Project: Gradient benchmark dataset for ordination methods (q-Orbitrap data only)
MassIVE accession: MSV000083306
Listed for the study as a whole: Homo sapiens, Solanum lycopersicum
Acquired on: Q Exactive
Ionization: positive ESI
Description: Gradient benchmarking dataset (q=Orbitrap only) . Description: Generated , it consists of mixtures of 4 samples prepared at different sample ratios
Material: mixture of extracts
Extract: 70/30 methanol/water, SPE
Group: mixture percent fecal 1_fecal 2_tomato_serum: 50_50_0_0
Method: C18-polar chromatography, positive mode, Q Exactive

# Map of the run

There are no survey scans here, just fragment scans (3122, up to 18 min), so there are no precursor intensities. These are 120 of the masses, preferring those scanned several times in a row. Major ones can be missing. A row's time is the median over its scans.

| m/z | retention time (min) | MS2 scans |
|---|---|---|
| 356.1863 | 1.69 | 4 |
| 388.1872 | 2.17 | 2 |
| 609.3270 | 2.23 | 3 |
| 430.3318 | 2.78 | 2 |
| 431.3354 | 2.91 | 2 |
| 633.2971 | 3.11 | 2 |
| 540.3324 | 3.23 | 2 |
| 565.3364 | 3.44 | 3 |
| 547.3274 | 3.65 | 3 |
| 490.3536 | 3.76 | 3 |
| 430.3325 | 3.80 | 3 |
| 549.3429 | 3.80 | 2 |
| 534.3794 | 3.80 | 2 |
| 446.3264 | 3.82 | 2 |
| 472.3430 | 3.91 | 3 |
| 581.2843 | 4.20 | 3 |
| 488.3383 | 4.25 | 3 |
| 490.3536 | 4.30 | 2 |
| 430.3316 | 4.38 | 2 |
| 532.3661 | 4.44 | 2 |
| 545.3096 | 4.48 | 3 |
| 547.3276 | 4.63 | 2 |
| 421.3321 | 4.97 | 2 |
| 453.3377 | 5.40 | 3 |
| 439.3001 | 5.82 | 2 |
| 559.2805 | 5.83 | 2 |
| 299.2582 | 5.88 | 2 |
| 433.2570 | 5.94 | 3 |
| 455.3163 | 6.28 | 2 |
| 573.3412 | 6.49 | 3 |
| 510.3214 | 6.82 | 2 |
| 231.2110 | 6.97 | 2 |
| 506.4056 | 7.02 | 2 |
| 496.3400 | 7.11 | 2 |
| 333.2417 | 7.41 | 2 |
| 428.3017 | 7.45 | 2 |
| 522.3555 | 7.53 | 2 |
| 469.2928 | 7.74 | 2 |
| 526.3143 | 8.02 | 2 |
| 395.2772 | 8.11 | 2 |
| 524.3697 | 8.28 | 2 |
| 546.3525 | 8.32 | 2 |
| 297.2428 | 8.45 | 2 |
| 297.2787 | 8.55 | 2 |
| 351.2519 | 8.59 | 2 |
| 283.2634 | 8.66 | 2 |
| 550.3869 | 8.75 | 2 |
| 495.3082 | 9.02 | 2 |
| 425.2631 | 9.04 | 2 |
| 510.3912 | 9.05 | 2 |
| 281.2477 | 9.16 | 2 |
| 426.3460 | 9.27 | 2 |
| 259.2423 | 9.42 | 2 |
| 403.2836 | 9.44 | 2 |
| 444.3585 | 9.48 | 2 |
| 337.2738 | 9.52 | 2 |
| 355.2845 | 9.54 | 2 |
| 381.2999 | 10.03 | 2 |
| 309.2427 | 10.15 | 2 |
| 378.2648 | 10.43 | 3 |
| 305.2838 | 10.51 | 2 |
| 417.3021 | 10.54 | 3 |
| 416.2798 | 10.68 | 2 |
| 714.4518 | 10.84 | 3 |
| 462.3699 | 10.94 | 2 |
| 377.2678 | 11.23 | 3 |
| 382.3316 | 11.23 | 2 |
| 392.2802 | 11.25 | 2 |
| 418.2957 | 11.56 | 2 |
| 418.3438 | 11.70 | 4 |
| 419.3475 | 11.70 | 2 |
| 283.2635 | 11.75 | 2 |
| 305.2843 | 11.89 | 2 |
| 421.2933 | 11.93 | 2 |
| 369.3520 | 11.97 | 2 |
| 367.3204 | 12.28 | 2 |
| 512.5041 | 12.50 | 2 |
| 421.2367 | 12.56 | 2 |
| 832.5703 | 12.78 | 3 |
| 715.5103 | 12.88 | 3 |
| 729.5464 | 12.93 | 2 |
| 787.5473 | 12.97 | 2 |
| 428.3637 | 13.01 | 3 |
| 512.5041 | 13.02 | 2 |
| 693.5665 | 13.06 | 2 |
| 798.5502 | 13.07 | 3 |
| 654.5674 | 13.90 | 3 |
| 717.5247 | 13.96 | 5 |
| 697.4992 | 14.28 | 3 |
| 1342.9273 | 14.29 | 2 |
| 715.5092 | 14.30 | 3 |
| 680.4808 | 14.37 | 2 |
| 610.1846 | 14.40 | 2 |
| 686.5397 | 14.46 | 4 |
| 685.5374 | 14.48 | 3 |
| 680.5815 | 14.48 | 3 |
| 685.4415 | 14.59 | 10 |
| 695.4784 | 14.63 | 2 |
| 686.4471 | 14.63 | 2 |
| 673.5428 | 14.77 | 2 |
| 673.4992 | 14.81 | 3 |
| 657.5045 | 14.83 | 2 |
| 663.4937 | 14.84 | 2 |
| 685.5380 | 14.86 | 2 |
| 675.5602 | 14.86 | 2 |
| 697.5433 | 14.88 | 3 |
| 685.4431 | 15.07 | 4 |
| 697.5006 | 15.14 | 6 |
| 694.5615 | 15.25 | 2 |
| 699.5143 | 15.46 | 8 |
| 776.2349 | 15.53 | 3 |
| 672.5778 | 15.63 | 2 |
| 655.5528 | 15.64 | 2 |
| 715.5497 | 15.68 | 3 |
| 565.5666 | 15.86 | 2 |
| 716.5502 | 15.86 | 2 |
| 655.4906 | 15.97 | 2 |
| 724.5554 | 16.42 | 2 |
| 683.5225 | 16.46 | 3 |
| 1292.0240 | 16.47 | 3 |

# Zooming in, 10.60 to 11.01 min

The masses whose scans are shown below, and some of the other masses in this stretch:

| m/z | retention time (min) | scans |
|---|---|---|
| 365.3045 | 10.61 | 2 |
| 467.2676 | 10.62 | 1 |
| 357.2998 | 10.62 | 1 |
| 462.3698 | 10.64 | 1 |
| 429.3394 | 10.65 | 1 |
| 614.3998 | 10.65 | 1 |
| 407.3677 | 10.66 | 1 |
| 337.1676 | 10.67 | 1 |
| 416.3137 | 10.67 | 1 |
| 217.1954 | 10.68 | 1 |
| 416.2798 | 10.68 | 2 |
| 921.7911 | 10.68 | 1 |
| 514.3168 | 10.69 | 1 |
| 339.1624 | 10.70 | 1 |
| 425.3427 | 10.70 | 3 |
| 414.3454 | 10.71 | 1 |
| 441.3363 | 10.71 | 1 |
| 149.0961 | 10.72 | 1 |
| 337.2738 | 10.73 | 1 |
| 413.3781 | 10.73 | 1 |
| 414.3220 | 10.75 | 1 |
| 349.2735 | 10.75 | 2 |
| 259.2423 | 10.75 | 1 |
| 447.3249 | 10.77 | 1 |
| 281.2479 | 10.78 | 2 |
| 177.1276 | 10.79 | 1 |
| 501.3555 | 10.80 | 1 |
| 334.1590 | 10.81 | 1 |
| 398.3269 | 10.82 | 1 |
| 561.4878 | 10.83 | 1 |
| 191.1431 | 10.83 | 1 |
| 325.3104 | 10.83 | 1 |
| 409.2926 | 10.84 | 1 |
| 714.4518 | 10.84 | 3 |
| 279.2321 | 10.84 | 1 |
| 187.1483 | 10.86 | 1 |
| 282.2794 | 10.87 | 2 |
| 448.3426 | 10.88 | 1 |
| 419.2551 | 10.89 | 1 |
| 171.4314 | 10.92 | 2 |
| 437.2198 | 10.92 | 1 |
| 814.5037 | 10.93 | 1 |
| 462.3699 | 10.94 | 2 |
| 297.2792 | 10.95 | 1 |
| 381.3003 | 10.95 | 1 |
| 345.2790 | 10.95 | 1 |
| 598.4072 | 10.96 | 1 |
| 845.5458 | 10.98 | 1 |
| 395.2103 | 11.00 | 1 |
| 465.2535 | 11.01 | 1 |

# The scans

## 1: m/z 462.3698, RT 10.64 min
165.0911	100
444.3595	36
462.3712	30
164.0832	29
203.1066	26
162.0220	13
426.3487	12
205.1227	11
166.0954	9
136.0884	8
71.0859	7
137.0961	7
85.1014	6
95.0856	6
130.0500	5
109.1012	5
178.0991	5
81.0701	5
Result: Candidate ion formulas, none certain: C27H48N3O3+ 0.88; C25H53NO4P+ 0.11. The first would be C27H47N3O3 as [M+H]+. Assuming C27H48N3O3+: fragment formulas: 444.3595 C27H46N3O2+, 426.3487 C27H44N3O+, 205.1227 C13H17O2+, 203.1066 C13H15O2+, 165.0911 C10H13O2+, 137.0961 C9H13O+, 130.0500 C5H8NO3+, 109.1012 C8H13+, 95.0856 C7H11+, 85.1014 C6H13+, 81.0701 C6H9+, 71.0859 C5H11+. Mass differences fit H2O to 444.3595, 2 H2O to 426.3487.

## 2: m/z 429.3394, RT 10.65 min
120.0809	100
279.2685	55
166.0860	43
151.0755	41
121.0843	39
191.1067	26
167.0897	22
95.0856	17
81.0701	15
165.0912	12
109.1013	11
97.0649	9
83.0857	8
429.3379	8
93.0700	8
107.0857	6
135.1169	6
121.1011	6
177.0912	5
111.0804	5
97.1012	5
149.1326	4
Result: Fragments with one fitting formula: 165.0912 C10H13O2+, 151.0755 C9H11O2+, 120.0809 C8H10N+, 109.1013 C8H13+, 107.0857 C8H11+, 97.0649 C6H9O+, 95.0856 C7H11+, 93.0700 C7H9+, 83.0857 C6H11+, 81.0701 C6H9+.

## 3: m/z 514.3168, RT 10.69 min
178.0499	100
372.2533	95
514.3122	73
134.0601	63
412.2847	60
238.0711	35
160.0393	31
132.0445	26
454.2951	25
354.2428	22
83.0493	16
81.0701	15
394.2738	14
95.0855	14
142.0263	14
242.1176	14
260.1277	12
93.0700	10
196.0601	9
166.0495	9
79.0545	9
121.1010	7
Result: Candidate ion formulas, none certain: C30H44NO6+ 0.89. Assuming C30H44NO6+: fragment formulas: 454.2951 C28H40NO4+, 412.2847 C26H38NO3+, 394.2738 C26H36NO2+, 372.2533 C23H34NO3+, 354.2428 C23H32NO2+, 260.1277 C15H18NO3+, 242.1176 C15H16NO2+, 238.0711 C11H12NO5+, 196.0601 C9H10NO4+, 178.0499 C9H8NO3+, 166.0495 C8H8NO3+, 160.0393 C9H6NO2+, 95.0855 C7H11+, 93.0700 C7H9+, 83.0493 C5H7O+, 81.0701 C6H9+, 79.0545 C6H7+. Mass differences fit C2H4O2 to 454.2951.

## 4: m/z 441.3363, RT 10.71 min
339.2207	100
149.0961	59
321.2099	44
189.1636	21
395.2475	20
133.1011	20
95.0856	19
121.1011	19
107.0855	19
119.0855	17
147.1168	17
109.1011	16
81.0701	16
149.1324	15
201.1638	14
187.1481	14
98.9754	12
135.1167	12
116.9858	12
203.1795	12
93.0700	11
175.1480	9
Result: Ion formula C29H45O3+; adduct and structure open. (p = 0.92).
Peak formulas, by exact mass:
m/z 81.0701 C6H9+
m/z 93.0700 C7H9+
m/z 95.0856 C7H11+
m/z 107.0855 C8H11+
m/z 109.1011 C8H13+
m/z 119.0855 C9H11+
m/z 133.1011 C10H13+
m/z 147.1168 C11H15+
m/z 149.0961 C10H13O+
m/z 149.1324 C11H17+
m/z 175.1480 C13H19+
m/z 187.1481 C14H19+
m/z 189.1636 C14H21+
m/z 201.1638 C15H21+
m/z 203.1795 C15H23+

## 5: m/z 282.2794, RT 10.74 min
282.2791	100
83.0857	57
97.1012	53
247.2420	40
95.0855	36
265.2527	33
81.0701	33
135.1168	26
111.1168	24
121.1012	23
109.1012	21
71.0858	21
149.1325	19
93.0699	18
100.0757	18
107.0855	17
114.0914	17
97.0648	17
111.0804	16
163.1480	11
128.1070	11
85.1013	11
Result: A weak lead: FA 18:1 amide, C18H35NO, [M+H]+. (p = 0.52).
Peak formulas, by exact mass:
m/z 71.0858 C5H11+
m/z 81.0701 C6H9+
m/z 83.0857 C6H11+
m/z 85.1013 C6H13+
m/z 93.0699 C7H9+
m/z 95.0855 C7H11+
m/z 97.0648 C6H9O+
m/z 97.1012 C7H13+
m/z 100.0757 C5H10NO+
m/z 107.0855 C8H11+
m/z 109.1012 C8H13+
m/z 111.0804 C7H11O+
m/z 111.1168 C8H15+
m/z 114.0914 C6H12NO+
m/z 128.1070 C7H14NO+
m/z 149.1325 C11H17+
m/z 247.2420 C18H31+ (H2O + NH3 lost)
m/z 265.2527 C18H33O+ (NH3 lost)
m/z 282.2791 C18H36NO+ (precursor)

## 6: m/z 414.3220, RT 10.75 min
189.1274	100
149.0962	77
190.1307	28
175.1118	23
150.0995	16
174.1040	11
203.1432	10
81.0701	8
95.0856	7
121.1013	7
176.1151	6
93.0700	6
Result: C23H44NO5+; most likely C23H40O5 as [M+NH4]+. No structure assigned. (p = 0.85).
Peak formulas, by exact mass:
m/z 81.0701 C6H9+
m/z 93.0700 C7H9+
m/z 95.0856 C7H11+
m/z 149.0962 C10H13O+
m/z 174.1040 C12H14O+•
m/z 175.1118 C12H15O+
m/z 189.1274 C13H17O+
m/z 203.1432 C14H19O+

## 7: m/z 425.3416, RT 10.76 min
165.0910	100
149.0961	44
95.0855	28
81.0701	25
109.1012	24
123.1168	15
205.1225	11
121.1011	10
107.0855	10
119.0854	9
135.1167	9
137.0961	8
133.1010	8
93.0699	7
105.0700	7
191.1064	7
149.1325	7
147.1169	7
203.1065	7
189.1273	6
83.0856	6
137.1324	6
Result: Tentatively alpha-Tocotrienol, CC(C)=CCCC(C)=CCCC(C)=CCCC1(C)CCc2c(C)c(O)c(C)c(C)c2O1 or a related isomer (C29H44O2, [M+H]+). (p = 0.52). Class: Prenol lipids.
Candidates for C29H44O2 [M+H]+, with the chance of each:
alpha-Tocotrienol, CC(C)=CCCC(C)=CCCC(C)=CCCC1(C)CCc2c(C)c(O)c(C)c(C)c2O1, p=38%
C=CC(=C(C)CCC=C(C)CCCC(C)C)C1(C)CCc2c(C)c(O)c(C)c(C)c2O1, p=3%
not listed, p=59%
Peak formulas, by exact mass:
m/z 81.0701 C6H9+
m/z 83.0856 C6H11+
m/z 93.0699 C7H9+
m/z 95.0855 C7H11+
m/z 105.0700 C8H9+
m/z 107.0855 C8H11+
m/z 109.1012 C8H13+
m/z 119.0854 C9H11+
m/z 123.1168 C9H15+
m/z 133.1010 C10H13+
m/z 137.0961 C9H13O+
m/z 137.1324 C10H17+
m/z 147.1169 C11H15+
m/z 149.0961 C10H13O+
m/z 149.1325 C11H17+
m/z 165.0910 C10H13O2+
m/z 189.1273 C13H17O+
m/z 191.1064 C12H15O2+
m/z 203.1065 C13H15O2+
m/z 205.1225 C13H17O2+

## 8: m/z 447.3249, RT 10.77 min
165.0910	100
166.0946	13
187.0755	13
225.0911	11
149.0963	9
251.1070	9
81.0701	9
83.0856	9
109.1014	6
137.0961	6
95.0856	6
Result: Ion formula probably C29H44NaO2+. This ion alone may not settle the call. (p = 0.71).
Peak formulas, by exact mass:
m/z 81.0701 C6H9+
m/z 83.0856 C6H11+
m/z 95.0856 C7H11+
m/z 109.1014 C8H13+
m/z 137.0961 C9H13O+
m/z 149.0963 C10H13O+
m/z 165.0910 C10H13O2+
m/z 187.0755 C12H11O2+

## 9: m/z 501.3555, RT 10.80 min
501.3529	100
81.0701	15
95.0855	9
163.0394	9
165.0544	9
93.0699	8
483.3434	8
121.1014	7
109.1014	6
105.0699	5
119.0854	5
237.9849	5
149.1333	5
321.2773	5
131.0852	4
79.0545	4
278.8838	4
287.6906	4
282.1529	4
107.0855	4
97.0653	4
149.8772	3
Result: Ion formula probably C29H50NaO5+. The call may need more than this one scan. (p = 0.52).
Peak formulas, by exact mass:
m/z 79.0545 C6H7+
m/z 81.0701 C6H9+
m/z 93.0699 C7H9+
m/z 95.0855 C7H11+
m/z 97.0653 C6H9O+
m/z 105.0699 C8H9+
m/z 107.0855 C8H11+
m/z 109.1014 C8H13+
m/z 119.0854 C9H11+
m/z 131.0852 C10H11+
m/z 149.1333 C11H17+
m/z 163.0394 C9H7O3+
m/z 165.0544 C9H9O3+
m/z 321.2773 C19H38NaO2+
m/z 483.3434 C29H48NaO4+ (H2O lost)
m/z 501.3529 C29H50NaO5+ (precursor)

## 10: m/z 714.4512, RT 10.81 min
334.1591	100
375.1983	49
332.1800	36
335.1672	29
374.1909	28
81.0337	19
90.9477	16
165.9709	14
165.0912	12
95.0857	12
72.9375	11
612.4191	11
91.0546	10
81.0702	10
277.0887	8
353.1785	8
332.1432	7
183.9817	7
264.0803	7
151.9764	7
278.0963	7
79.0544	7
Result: Fragments with one fitting formula: 165.0912 C10H13O2+, 95.0857 C7H11+, 91.0546 C7H7+, 81.0702 C6H9+, 81.0337 C5H5O+, 79.0544 C6H7+.

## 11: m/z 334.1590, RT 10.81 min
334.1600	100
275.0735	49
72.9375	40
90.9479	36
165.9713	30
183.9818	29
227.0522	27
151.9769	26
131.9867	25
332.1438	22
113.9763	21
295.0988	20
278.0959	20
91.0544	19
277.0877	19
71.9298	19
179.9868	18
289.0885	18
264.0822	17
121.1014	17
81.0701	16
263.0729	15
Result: Likely iron adduct ion: FeC15H33NOCl+. (p = 0.90)

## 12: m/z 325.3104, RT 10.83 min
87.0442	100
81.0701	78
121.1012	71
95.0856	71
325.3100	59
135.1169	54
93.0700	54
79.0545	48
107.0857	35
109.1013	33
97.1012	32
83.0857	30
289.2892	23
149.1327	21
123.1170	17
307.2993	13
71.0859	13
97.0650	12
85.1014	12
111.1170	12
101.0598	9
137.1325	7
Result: A weak lead: FA 21:1, C21H40O2, [M+H]+. (p = 0.68).
Peak formulas, by exact mass:
m/z 71.0859 C5H11+
m/z 79.0545 C6H7+
m/z 81.0701 C6H9+
m/z 83.0857 C6H11+
m/z 85.1014 C6H13+
m/z 87.0442 C4H7O2+
m/z 93.0700 C7H9+
m/z 95.0856 C7H11+
m/z 97.0650 C6H9O+
m/z 97.1012 C7H13+
m/z 101.0598 C5H9O2+
m/z 107.0857 C8H11+
m/z 109.1013 C8H13+
m/z 111.1170 C8H15+
m/z 123.1170 C9H15+
m/z 137.1325 C10H17+
m/z 149.1327 C11H17+
m/z 289.2892 C21H37+ (2 H2O lost)
m/z 307.2993 C21H39O+ (H2O lost)
m/z 325.3100 C21H41O2+ (precursor)

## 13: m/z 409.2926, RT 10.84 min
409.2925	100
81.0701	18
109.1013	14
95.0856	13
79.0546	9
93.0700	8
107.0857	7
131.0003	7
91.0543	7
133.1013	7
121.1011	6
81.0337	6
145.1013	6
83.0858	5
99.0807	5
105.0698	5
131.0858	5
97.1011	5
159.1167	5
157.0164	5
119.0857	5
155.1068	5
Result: Fragments with one fitting formula: 159.1167 C12H15+, 155.1068 C9H15O2+, 145.1013 C11H13+, 133.1013 C10H13+, 131.0858 C10H11+, 119.0857 C9H11+, 109.1013 C8H13+, 107.0857 C8H11+, 105.0698 C8H9+, 99.0807 C6H11O+, 97.1011 C7H13+, 95.0856 C7H11+, 93.0700 C7H9+, 91.0543 C7H7+, 83.0858 C6H11+, 81.0701 C6H9+, 81.0337 C5H5O+, 79.0546 C6H7+.

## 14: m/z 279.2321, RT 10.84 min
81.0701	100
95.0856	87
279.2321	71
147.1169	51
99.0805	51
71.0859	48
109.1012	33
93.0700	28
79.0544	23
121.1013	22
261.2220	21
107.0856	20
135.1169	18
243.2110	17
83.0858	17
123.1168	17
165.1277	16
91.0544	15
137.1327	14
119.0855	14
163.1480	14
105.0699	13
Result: Ion formula C18H31O2+; adduct and structure open. (p = 1.00). Class: Fatty Acyls.
Peak formulas, by exact mass:
m/z 71.0859 C5H11+
m/z 79.0544 C6H7+
m/z 81.0701 C6H9+
m/z 83.0858 C6H11+
m/z 91.0544 C7H7+
m/z 93.0700 C7H9+
m/z 95.0856 C7H11+
m/z 99.0805 C6H11O+
m/z 105.0699 C8H9+
m/z 107.0856 C8H11+
m/z 109.1012 C8H13+
m/z 119.0855 C9H11+
m/z 123.1168 C9H15+
m/z 137.1327 C10H17+
m/z 147.1169 C11H15+
m/z 163.1480 C12H19+
m/z 165.1277 C11H17O+
m/z 243.2110 C18H27+ (2 H2O lost)
m/z 261.2220 C18H29O+ (H2O lost)
m/z 279.2321 C18H31O2+ (precursor)

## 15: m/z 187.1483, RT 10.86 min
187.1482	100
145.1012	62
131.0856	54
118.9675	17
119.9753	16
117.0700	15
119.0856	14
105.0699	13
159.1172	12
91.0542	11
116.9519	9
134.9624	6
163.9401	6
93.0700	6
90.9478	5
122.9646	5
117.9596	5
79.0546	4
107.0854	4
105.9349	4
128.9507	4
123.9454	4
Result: Ion formula probably C14H19+. (p = 0.78).
Peak formulas, by exact mass:
m/z 79.0546 C6H7+
m/z 91.0542 C7H7+ (C7H12 lost)
m/z 93.0700 C7H9+ (C7H10 lost)
m/z 105.0699 C8H9+ (C6H10 lost)
m/z 107.0854 C8H11+ (C6H8 lost)
m/z 117.0700 C9H9+ (C5H10 lost)
m/z 119.0856 C9H11+ (C5H8 lost)
m/z 131.0856 C10H11+ (C4H8 lost)
m/z 145.1012 C11H13+ (C3H6 lost)
m/z 159.1172 C12H15+ (C2H4 lost)
m/z 187.1482 C14H19+ (precursor)

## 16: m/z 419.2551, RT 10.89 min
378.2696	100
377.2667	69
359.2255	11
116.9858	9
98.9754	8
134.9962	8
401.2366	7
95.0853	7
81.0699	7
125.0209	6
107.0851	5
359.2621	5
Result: Ion formula probably C23H40KO4+. This ion alone may not settle the call.

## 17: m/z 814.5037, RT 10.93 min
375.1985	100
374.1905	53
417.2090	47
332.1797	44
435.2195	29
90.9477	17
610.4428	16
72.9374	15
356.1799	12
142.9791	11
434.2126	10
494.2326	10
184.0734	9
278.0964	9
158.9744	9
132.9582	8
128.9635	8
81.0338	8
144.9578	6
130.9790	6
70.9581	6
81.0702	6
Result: Fragments with one fitting formula: 81.0702 C6H9+, 81.0338 C5H5O+.

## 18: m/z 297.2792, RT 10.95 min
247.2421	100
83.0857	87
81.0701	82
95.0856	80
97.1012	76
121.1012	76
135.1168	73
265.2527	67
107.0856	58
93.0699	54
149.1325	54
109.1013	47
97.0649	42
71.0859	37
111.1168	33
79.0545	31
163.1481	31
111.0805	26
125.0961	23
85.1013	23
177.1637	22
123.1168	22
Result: A weak lead: FA 18:1 methyl ester, C19H36O2, [M+H]+. (p = 0.63).
Peak formulas, by exact mass:
m/z 71.0859 C5H11+
m/z 79.0545 C6H7+
m/z 81.0701 C6H9+
m/z 83.0857 C6H11+
m/z 85.1013 C6H13+
m/z 93.0699 C7H9+
m/z 95.0856 C7H11+
m/z 97.0649 C6H9O+
m/z 97.1012 C7H13+
m/z 107.0856 C8H11+
m/z 109.1013 C8H13+
m/z 111.0805 C7H11O+
m/z 111.1168 C8H15+
m/z 123.1168 C9H15+
m/z 125.0961 C8H13O+
m/z 149.1325 C11H17+
m/z 163.1481 C12H19+
m/z 247.2421 C18H31+
m/z 265.2527 C18H33O+ (CH4O lost)

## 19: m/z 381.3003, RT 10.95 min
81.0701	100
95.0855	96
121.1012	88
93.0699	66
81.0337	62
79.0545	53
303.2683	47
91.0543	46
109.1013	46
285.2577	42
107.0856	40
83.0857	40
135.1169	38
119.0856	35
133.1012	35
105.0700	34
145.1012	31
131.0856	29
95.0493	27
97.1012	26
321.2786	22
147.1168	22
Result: C23H41O4+; most likely C23H40O4 as [M+H]+. No structure assigned. (p = 0.75).
Peak formulas, by exact mass:
m/z 79.0545 C6H7+
m/z 81.0337 C5H5O+
m/z 81.0701 C6H9+
m/z 83.0857 C6H11+
m/z 91.0543 C7H7+
m/z 93.0699 C7H9+
m/z 95.0493 C6H7O+
m/z 95.0855 C7H11+
m/z 97.1012 C7H13+
m/z 105.0700 C8H9+
m/z 107.0856 C8H11+
m/z 109.1013 C8H13+
m/z 119.0856 C9H11+
m/z 131.0856 C10H11+
m/z 133.1012 C10H13+
m/z 145.1012 C11H13+
m/z 147.1168 C11H15+
m/z 285.2577 C21H33+
m/z 303.2683 C21H35O+ (C2H6O3 lost)
m/z 321.2786 C21H37O2+ (C2H4O2 lost)

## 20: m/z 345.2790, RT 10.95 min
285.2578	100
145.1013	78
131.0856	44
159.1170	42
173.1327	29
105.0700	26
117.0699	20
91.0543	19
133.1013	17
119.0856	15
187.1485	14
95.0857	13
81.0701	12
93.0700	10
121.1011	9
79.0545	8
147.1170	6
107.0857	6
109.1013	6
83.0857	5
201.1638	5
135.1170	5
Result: Comes out with scan 19, and the two masses fit one molecule, C23H40O4, as [M+H]+ there and [M+H-2H2O]+ here. The ion is then C23H37O2+.
Peak formulas, by exact mass:
m/z 79.0545 C6H7+
m/z 81.0701 C6H9+
m/z 83.0857 C6H11+
m/z 91.0543 C7H7+
m/z 93.0700 C7H9+
m/z 95.0857 C7H11+
m/z 105.0700 C8H9+
m/z 107.0857 C8H11+
m/z 109.1013 C8H13+
m/z 117.0699 C9H9+
m/z 119.0856 C9H11+
m/z 131.0856 C10H11+
m/z 133.1013 C10H13+
m/z 145.1013 C11H13+
m/z 147.1170 C11H15+
m/z 159.1170 C12H15+
m/z 173.1327 C13H17+
m/z 187.1485 C14H19+
m/z 201.1638 C15H21+
m/z 285.2578 C21H33+ (C2H4O2 lost)

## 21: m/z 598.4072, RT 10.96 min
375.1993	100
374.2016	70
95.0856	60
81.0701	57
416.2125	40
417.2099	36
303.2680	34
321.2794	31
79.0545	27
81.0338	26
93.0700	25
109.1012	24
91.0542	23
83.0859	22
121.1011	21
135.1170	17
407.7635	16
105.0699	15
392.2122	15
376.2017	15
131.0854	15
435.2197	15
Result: Fragments with one fitting formula: 131.0854 C10H11+, 109.1012 C8H13+, 105.0699 C8H9+, 95.0856 C7H11+, 93.0700 C7H9+, 91.0542 C7H7+, 83.0859 C6H11+, 81.0701 C6H9+, 81.0338 C5H5O+, 79.0545 C6H7+.

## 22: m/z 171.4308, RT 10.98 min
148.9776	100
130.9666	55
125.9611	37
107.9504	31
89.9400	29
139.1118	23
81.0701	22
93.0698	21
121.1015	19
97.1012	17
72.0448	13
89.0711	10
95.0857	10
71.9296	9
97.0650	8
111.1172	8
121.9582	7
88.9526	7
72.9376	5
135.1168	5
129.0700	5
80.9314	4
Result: Not annotated.

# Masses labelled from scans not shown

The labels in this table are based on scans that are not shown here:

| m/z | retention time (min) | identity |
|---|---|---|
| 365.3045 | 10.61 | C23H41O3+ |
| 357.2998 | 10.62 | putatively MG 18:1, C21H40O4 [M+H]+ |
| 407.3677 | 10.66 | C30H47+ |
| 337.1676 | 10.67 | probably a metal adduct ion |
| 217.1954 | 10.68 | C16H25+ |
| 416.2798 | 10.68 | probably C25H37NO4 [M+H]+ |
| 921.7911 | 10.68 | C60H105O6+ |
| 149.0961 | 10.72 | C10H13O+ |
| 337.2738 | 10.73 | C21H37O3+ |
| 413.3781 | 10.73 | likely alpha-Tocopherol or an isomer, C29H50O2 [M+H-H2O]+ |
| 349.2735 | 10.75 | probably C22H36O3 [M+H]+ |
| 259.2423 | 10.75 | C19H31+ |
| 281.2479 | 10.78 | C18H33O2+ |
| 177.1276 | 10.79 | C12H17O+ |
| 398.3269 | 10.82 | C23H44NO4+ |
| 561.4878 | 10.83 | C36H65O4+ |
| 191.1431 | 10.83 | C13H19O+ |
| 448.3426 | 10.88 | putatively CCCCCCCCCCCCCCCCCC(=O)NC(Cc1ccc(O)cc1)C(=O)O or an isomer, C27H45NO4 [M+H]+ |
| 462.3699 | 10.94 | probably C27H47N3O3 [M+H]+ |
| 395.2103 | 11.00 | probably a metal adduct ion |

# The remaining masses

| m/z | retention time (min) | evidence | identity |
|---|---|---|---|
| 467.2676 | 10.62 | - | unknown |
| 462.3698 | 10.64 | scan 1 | unknown |
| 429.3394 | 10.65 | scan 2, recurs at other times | unknown (perhaps background, or a peak's tail) |
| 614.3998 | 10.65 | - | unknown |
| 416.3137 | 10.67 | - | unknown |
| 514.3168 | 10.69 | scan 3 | unknown |
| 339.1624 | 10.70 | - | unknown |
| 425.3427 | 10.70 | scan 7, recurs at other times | tentatively alpha-Tocotrienol or an isomer, C29H44O2 [M+H]+ (perhaps background, or a peak's tail) |
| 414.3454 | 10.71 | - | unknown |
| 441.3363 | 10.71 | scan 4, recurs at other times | C29H45O3+ (perhaps background, or a peak's tail) |
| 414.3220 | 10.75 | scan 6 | probably C23H40O5 [M+NH4]+ |
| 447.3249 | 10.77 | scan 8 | tentatively C29H44NaO2+ |
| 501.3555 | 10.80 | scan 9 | tentatively C29H50NaO5+ |
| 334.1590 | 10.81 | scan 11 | probably an iron adduct ion |
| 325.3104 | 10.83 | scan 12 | tentatively FA 21:1, C21H40O2 [M+H]+ |
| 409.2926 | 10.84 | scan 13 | unknown |
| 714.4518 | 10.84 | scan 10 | unknown |
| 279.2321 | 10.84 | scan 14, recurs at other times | C18H31O2+ (perhaps background, or a peak's tail) |
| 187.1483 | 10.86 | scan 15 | tentatively C14H19+ |
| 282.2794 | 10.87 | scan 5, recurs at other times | tentatively FA 18:1 amide, C18H35NO [M+H]+, usually a lab contaminant (perhaps background, or a peak's tail) |
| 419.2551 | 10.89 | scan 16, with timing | probably [M+K]+ of the molecule that gives 381.3003 (C23H40O4) |
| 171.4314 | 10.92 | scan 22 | unknown |
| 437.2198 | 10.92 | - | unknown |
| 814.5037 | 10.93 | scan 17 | unknown |
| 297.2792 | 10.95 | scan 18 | tentatively FA 18:1 methyl ester, C19H36O2 [M+H]+ |
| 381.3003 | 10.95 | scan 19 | probably C23H40O4 [M+H]+ |
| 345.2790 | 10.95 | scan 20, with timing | probably [M+H-2H2O]+ of the molecule that gives 381.3003 (C23H40O4) |
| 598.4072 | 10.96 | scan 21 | unknown |
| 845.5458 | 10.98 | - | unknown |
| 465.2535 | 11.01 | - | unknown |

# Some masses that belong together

- At 10.95 min, 3 masses probably come from one molecule, C23H40O4: 381.3003 [M+H]+, 419.2551 [M+K]+ and 345.2790 [M+H-2H2O]+.